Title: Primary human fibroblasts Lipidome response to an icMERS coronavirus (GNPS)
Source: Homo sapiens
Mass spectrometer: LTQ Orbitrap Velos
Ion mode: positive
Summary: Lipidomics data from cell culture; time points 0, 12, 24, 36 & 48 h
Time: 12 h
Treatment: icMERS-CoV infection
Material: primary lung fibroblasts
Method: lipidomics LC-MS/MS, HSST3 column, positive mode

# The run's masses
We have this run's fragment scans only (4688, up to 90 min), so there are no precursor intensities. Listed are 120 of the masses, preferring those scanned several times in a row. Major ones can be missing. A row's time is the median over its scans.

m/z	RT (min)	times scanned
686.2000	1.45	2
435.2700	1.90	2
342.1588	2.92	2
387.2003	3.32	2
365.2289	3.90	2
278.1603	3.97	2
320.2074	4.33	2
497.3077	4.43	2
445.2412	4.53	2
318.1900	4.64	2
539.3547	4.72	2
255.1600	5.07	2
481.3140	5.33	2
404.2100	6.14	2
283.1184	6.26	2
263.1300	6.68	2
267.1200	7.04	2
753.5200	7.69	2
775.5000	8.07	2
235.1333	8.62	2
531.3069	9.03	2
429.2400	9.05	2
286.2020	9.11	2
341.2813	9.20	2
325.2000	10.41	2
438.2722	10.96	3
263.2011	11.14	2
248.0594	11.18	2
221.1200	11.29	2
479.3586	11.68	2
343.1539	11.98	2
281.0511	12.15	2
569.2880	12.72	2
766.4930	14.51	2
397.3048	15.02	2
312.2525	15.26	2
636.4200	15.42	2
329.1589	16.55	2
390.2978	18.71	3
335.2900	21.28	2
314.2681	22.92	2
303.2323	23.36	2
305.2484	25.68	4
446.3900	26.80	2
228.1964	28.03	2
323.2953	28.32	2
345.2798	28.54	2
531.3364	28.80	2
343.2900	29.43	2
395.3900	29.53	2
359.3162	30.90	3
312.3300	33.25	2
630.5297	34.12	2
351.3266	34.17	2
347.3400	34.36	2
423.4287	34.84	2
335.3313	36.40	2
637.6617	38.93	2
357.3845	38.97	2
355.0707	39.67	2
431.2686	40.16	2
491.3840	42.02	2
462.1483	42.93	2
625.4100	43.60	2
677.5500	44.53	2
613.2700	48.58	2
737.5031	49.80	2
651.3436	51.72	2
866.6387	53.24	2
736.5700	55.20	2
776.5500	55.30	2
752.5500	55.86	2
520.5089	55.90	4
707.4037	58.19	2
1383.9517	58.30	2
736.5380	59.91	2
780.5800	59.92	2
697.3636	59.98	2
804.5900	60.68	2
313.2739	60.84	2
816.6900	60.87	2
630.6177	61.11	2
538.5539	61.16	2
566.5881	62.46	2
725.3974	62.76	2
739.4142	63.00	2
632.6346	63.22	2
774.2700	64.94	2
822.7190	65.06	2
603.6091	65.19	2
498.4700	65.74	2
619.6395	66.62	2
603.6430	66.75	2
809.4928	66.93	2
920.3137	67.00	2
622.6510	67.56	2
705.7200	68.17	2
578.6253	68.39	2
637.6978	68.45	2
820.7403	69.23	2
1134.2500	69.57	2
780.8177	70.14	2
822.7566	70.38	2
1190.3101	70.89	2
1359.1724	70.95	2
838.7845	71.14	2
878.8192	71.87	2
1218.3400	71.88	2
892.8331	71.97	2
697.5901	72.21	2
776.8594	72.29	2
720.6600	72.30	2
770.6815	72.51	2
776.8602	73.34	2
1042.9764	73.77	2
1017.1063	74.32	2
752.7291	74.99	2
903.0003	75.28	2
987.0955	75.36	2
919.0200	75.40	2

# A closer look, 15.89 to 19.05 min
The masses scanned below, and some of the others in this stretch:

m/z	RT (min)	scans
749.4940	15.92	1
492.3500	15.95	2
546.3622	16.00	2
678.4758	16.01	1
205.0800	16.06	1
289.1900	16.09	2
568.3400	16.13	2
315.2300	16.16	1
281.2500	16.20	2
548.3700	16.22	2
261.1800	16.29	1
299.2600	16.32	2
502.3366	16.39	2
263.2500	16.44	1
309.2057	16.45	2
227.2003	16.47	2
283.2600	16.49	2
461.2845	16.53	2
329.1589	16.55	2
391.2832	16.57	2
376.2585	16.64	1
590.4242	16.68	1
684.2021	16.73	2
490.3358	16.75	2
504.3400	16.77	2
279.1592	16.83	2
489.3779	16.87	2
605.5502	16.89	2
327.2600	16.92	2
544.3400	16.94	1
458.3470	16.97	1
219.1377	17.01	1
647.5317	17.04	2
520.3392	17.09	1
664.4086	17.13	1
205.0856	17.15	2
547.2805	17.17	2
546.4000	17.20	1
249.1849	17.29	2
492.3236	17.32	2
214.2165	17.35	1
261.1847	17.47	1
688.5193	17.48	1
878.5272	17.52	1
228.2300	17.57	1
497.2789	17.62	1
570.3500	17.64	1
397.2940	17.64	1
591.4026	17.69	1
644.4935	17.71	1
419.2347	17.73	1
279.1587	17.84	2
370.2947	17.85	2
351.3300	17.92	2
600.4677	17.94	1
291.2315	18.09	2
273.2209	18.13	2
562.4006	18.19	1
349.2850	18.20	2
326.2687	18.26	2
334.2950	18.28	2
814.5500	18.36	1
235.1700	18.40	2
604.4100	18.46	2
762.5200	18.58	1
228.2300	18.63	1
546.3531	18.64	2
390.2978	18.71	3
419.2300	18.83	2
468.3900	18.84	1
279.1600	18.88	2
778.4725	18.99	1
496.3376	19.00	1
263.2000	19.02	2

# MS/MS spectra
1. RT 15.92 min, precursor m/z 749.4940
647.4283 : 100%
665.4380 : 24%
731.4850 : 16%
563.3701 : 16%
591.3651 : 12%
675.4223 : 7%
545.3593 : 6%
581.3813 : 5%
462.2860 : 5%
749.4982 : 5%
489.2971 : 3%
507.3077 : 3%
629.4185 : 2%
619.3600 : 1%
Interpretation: Losses from the precursor: H2O to 731.4850. Ranked ion formulas (unconfirmed): C39H74O11P+ 0.45; C41H69N2O10+ 0.17.

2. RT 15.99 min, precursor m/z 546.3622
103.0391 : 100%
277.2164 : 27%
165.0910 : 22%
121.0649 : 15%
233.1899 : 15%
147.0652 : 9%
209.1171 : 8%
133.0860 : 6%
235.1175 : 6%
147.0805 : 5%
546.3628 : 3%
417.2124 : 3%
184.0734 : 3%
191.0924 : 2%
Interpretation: C28H52NO9+; most likely C28H48O9 as [M+NH4]+. No structure assigned. Confidence 0.99.
Ranked candidates for C28H48O9 [M+NH4]+:
- CC(C)(C)CC(C)(C)c1ccc(OCCOCCOCCOCCOCCOCCOCC(=O)O)cc1 (in silico): 21%
- none of these: 79%

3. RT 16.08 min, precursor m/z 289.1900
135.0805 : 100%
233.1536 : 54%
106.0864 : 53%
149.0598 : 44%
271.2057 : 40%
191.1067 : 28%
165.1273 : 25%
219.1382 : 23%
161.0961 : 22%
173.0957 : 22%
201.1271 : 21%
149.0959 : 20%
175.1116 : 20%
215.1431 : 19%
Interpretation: Small ions: 106.0864 C4H12NO2+. Ranked ion formulas (unconfirmed): C17H25N2O2+ 0.17.

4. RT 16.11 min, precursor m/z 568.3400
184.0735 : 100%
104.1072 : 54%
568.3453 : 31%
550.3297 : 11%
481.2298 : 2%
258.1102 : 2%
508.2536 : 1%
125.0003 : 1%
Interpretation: Level 3: LPC 22:6 | C30H50NO7P | [M+H]+. Double-bond position and branching are not determined.

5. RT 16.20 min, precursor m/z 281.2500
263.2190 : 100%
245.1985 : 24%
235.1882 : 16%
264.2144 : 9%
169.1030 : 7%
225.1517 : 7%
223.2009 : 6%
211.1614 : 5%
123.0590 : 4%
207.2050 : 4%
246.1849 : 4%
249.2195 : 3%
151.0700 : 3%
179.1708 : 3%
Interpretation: Ion formula probably C18H33O2+. A better scan would help confirm this. Some main peaks are unassigned, so the spectrum may be mixed.

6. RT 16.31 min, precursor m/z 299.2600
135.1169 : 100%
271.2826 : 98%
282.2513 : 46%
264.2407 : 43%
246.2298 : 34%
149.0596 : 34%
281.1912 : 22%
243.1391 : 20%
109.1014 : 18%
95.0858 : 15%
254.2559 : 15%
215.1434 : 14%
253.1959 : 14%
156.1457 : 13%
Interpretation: Ion formula probably C18H35O3+.

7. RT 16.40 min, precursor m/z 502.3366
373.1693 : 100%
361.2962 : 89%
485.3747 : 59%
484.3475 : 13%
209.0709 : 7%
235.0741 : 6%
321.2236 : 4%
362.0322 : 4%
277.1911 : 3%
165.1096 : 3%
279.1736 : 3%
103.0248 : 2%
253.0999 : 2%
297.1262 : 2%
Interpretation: Ion formula C26H48NO8+; adduct and structure open. A better scan would help confirm this. Some main peaks are unassigned, so the spectrum may be mixed.

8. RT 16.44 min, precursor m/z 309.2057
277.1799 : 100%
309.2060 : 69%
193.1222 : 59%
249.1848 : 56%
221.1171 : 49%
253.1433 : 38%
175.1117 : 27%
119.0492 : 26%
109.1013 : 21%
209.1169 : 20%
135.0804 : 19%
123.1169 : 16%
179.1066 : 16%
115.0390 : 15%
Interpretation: Losses from the precursor: CH4O to 277.1799, C4H8 to 253.1433, C2H4O2 to 249.1848. Assigned ions: 277.1799 C17H25O3+, 249.1848 C16H25O2+, 193.1222 C12H17O2+. C18H29O4+; most likely C18H28O4 as [M+H]+. No structure assigned. Confidence 0.72.

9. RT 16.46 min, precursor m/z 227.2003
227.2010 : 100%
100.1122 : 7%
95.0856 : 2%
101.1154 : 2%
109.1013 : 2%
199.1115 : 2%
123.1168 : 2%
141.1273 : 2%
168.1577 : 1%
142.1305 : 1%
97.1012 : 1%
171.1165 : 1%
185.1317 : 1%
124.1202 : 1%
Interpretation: Ion formula probably C14H27O2+.

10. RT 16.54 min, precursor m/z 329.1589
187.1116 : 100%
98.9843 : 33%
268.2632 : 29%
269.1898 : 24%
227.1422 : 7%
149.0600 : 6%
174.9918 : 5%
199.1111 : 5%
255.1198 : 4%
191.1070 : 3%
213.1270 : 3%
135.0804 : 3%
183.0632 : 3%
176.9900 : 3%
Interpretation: Ion formula probably C16H25O7+. This spectrum alone may not be enough to confirm it. Confidence 0.58.

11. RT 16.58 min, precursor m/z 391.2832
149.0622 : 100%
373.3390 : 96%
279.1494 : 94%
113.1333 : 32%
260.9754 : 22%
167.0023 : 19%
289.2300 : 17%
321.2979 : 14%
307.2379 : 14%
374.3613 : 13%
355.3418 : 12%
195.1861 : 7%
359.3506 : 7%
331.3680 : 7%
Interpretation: Ion formula probably C24H39O4+. A better scan would help confirm this. Some main peaks are unassigned, so the spectrum may be mixed.

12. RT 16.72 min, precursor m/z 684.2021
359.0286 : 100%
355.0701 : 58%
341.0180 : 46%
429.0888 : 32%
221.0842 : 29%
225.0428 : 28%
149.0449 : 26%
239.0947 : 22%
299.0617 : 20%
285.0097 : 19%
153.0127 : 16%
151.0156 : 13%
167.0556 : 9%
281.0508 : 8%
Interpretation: Likely siloxane background ion. Confidence 0.95.

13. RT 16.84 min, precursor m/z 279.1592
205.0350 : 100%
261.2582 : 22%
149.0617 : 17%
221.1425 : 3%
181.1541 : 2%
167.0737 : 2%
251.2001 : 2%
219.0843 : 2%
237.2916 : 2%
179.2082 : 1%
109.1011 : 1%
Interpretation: Ion formula C16H23O4+; adduct and structure open. A better scan would help confirm this. Some main peaks are unassigned, so the spectrum may be mixed.

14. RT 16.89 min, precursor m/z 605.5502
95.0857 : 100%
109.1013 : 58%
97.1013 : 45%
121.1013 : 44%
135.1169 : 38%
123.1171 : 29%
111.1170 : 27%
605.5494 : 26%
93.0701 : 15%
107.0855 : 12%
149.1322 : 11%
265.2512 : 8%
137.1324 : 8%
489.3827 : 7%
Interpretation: C39H73O4+; most likely C39H74O5 as [M+H-H2O]+. No structure assigned. Confidence 0.92.

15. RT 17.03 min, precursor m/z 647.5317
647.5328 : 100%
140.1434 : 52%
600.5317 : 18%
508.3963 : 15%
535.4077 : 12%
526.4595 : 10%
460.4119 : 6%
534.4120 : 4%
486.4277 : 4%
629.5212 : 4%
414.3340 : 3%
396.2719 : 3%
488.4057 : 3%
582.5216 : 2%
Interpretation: Small ions: 140.1434 C9H18N+. Ranked ion formulas (unconfirmed): C37H72N2NaO5+ 0.13; C39H71N2O5+ 0.11.

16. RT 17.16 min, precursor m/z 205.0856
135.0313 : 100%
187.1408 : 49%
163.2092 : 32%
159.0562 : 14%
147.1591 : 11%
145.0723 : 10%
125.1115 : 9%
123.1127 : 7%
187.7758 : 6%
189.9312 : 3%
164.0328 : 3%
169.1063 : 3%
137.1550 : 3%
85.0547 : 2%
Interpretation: Ion formula C12H13O3+; adduct and structure open. A better scan would help confirm this. Some main peaks are unassigned, so the spectrum may be mixed.

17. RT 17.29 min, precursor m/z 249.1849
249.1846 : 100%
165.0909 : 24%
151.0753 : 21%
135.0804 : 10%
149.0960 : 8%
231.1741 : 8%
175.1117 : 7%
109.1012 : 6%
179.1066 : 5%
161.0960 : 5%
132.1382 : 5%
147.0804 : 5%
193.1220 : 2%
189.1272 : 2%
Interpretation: Assigned product ions: 165.0909 C10H13O2+, 151.0753 C9H11O2+. C16H25O2+; most likely C16H24O2 as [M+H]+. No structure assigned. Confidence 0.96.

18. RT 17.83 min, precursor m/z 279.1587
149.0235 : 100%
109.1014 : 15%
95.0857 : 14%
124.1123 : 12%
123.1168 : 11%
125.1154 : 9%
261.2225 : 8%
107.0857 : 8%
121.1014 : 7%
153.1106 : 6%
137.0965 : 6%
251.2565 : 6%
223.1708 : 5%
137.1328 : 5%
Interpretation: Peaks explained: 149.0235 C8H5O3+, 123.1168 C9H15+, 121.1014 C9H13+, 109.1014 C8H13+, 107.0857 C8H11+, 95.0857 C7H11+. C16H23O4+; most likely C16H22O4 as [M+H]+. No structure assigned. Confidence 1.00.
Ranked candidates for C16H22O4 [M+H]+:
- Diisobutyl phthalate, CC(C)COC(=O)c1ccccc1C(=O)OCC(C)C: 28%
- Dibutyl phthalate, CCCCOC(=O)c1ccccc1C(=O)OCCCC: 13%
- Octyl hydrogen phthalate, CCCCCCCCOC(=O)c1ccccc1C(=O)O: 7%
- MEHP, CCCCC(CC)COC(=O)c1ccccc1C(=O)O: 6%
- none of these: 46%

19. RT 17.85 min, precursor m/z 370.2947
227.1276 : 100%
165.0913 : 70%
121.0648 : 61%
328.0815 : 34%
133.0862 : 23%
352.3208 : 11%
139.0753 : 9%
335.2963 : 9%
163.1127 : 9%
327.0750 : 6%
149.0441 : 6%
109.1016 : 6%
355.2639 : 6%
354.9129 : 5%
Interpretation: C21H40NO4+; most likely C21H36O4 as [M+NH4]+. No structure assigned. Confidence 0.85.

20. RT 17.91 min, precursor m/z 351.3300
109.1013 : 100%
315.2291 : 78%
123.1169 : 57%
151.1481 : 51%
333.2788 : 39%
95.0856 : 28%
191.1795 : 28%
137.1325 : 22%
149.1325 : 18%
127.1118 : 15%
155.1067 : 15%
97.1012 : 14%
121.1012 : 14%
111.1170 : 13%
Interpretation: Small ions: 111.1170 C8H15+, 97.1012 C7H13+.

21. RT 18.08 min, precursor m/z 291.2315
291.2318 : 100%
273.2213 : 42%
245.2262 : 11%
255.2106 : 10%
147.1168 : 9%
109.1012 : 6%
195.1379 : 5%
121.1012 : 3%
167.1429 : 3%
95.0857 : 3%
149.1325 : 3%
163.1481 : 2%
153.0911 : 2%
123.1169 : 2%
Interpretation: Assigned ions: 273.2213 C19H29O+, 255.2106 C19H27+, 245.2262 C18H29+. C19H31O2+; most likely C19H30O2 as [M+H]+. No structure assigned. Confidence 0.98.

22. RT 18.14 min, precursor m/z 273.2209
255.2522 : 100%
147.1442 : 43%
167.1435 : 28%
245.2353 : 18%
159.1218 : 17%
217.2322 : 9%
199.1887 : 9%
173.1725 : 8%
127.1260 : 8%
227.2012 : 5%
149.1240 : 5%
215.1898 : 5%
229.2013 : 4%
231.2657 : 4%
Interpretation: Comes out with scan 21, and together they fit one molecule, C19H30O2, as [M+H]+ there and [M+H-H2O]+ here. That would make the ion C19H29O+.

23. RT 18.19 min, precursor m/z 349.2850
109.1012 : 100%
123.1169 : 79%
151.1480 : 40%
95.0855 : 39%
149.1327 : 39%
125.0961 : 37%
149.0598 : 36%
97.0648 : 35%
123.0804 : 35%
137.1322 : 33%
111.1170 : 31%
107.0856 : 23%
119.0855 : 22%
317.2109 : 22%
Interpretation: Small ions: 149.1327 C11H17+, 111.1170 C8H15+. Ranked ion formulas (unconfirmed): C21H37N2O2+ 0.34.

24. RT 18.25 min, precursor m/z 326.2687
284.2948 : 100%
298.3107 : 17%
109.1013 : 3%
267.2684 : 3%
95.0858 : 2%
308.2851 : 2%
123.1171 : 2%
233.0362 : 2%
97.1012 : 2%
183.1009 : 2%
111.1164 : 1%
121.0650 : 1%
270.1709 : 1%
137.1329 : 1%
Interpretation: Ion formula probably C19H36NO3+. A better scan would help confirm this. Some main peaks are unassigned, so the spectrum may be mixed.

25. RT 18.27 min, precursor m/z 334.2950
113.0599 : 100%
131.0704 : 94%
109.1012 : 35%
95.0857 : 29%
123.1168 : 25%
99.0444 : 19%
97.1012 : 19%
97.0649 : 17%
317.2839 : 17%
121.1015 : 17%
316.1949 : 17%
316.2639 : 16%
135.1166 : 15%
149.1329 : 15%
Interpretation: Ion formula probably C18H40NO4+. A better scan would help confirm this. Confidence 0.60.

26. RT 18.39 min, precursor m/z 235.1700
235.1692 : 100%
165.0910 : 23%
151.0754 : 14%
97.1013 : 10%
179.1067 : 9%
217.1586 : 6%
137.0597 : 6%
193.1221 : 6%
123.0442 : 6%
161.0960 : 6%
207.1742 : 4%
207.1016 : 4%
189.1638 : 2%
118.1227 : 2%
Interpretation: C15H23O2+; most likely C15H22O2 as [M+H]+. No structure assigned. Confidence 0.94.

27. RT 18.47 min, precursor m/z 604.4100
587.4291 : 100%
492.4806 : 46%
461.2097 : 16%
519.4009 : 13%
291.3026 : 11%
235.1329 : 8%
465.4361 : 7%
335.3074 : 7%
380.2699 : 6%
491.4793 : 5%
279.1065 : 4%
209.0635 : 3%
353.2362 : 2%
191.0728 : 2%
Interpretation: Ion formula probably C31H58NO10+. A better scan would help confirm this. Some main peaks are unassigned, so the spectrum may be mixed.

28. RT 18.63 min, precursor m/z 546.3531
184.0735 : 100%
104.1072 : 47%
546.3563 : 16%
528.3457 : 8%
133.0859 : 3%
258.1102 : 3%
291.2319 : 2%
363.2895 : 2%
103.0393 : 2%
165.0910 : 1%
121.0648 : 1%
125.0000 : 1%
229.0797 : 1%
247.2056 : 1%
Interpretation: LPC 20:3, C28H52NO7P, [M+H]+; lysophosphatidylcholine by its class-specific fragments.

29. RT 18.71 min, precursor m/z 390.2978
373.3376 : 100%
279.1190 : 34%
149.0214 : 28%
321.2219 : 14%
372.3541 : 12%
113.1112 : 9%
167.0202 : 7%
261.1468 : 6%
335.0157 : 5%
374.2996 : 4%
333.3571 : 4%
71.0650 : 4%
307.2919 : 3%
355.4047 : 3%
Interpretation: Ion formula C24H40NO3+; adduct and structure open. A better scan would help confirm this. Some main peaks are unassigned, so the spectrum may be mixed.

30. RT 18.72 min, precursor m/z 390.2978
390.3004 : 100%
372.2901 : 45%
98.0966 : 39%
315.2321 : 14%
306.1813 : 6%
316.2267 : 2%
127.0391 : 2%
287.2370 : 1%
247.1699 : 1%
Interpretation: Assigned ions: 372.2901 C24H38NO2+, 98.0966 C6H12N+. C24H40NO3+; most likely C24H39NO3 as [M+H]+. No structure assigned. Confidence 0.93.

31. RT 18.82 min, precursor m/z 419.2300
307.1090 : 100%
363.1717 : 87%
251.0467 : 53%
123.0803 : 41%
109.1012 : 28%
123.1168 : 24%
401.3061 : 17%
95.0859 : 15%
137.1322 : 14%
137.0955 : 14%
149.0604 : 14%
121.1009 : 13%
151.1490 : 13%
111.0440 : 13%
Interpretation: Ion formula probably C21H31N4O5+. This spectrum alone may not be enough to confirm it.

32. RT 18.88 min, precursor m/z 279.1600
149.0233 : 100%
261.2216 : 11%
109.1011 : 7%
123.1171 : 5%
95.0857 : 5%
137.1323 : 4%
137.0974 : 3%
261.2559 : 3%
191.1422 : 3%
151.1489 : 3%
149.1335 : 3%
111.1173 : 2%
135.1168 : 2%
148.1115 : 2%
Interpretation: C16H23O4+; most likely C16H22O4 as [M+H]+. No structure assigned. Confidence 0.95. Class: Benzene and substituted derivatives.

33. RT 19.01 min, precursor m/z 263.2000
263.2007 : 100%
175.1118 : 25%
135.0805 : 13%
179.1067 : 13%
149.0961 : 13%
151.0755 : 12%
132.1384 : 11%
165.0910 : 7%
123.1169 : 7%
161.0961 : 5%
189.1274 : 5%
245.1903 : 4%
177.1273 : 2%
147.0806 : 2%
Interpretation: Peaks explained: 179.1067 C11H15O2+, 175.1118 C12H15O+, 165.0910 C10H13O2+, 151.0755 C9H11O2+, 149.0961 C10H13O+, 135.0805 C9H11O+. Ion formula C17H27O2+; adduct and structure open. Confidence 0.99.

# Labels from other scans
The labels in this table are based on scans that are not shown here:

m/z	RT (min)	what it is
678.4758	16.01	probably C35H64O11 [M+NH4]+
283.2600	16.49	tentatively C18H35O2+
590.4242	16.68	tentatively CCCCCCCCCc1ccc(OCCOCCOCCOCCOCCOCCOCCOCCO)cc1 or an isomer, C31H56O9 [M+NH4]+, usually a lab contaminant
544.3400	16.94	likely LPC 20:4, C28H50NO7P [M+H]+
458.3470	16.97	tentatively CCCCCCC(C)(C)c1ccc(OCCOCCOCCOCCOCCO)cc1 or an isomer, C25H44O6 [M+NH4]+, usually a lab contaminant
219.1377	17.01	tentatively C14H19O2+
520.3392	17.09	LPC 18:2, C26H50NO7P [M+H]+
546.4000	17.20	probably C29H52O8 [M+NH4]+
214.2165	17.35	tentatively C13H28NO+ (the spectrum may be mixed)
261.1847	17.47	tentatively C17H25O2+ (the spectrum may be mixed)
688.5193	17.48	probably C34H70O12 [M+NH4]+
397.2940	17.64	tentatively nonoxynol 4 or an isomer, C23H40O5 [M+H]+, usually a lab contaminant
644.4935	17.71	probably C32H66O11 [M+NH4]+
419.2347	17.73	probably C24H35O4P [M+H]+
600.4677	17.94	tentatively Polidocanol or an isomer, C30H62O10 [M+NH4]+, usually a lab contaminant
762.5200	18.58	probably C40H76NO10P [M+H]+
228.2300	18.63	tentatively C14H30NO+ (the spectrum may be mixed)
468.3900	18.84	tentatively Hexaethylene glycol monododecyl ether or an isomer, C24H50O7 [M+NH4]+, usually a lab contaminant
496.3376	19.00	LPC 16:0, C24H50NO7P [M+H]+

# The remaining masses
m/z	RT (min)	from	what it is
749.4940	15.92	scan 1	not assigned
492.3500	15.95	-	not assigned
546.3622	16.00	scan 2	probably C28H48O9 [M+NH4]+, in a PEG-type series, so probably a contaminant
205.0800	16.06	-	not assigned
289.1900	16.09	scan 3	not assigned
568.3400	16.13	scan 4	LPC 22:6, C30H50NO7P [M+H]+
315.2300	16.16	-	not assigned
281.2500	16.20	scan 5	tentatively C18H33O2+ (the spectrum may be mixed)
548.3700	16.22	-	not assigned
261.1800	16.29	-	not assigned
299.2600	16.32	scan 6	tentatively C18H35O3+
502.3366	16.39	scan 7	probably C26H48NO8+ (the spectrum may be mixed), in a PEG-type series, so probably a contaminant
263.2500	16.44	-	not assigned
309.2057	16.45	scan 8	probably C18H28O4 [M+H]+
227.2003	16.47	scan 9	tentatively C14H27O2+
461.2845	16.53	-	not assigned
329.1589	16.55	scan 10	tentatively C16H25O7+
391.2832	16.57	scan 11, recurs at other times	tentatively C24H39O4+ (the spectrum may be mixed) (perhaps background, or a peak's tail)
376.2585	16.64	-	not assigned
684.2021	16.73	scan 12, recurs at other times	probably a siloxane background ion (perhaps background, or a peak's tail)
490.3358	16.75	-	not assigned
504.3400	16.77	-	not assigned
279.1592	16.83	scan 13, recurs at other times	probably C16H23O4+ (the spectrum may be mixed) (perhaps background, or a peak's tail)
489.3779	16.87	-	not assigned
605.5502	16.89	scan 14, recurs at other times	probably C39H74O5 [M+H-H2O]+ (perhaps background, or a peak's tail)
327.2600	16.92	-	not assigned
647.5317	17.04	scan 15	not assigned
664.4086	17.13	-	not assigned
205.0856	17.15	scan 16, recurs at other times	probably C12H13O3+ (the spectrum may be mixed) (perhaps background, or a peak's tail)
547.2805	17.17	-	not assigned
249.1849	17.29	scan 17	probably C16H24O2 [M+H]+
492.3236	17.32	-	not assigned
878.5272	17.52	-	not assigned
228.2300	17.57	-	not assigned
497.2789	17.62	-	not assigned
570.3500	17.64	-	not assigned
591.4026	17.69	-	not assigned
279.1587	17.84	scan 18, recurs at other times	probably C16H22O4 [M+H]+ (perhaps background, or a peak's tail)
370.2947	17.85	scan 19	probably C21H36O4 [M+NH4]+
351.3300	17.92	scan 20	not assigned
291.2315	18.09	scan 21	probably C19H30O2 [M+H]+
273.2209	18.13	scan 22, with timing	probably [M+H-H2O]+ of the molecule that gives 291.2315 (C19H30O2)
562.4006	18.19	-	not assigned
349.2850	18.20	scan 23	not assigned
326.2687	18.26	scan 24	tentatively C19H36NO3+ (the spectrum may be mixed)
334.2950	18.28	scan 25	tentatively C18H40NO4+
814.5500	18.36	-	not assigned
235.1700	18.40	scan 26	probably C15H22O2 [M+H]+
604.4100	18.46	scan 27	tentatively C31H58NO10+ (the spectrum may be mixed)
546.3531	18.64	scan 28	LPC 20:3, C28H52NO7P [M+H]+
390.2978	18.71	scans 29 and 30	probably C24H39NO3 [M+H]+
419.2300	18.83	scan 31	tentatively C21H31N4O5+
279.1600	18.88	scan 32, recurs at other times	probably C16H22O4 [M+H]+ (perhaps background, or a peak's tail)
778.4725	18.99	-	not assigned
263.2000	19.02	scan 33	C17H27O2+

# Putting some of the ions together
- At 18.09 min, 2 masses probably come from one molecule, C19H30O2: 291.2315 [M+H]+ and 273.2209 [M+H-H2O]+.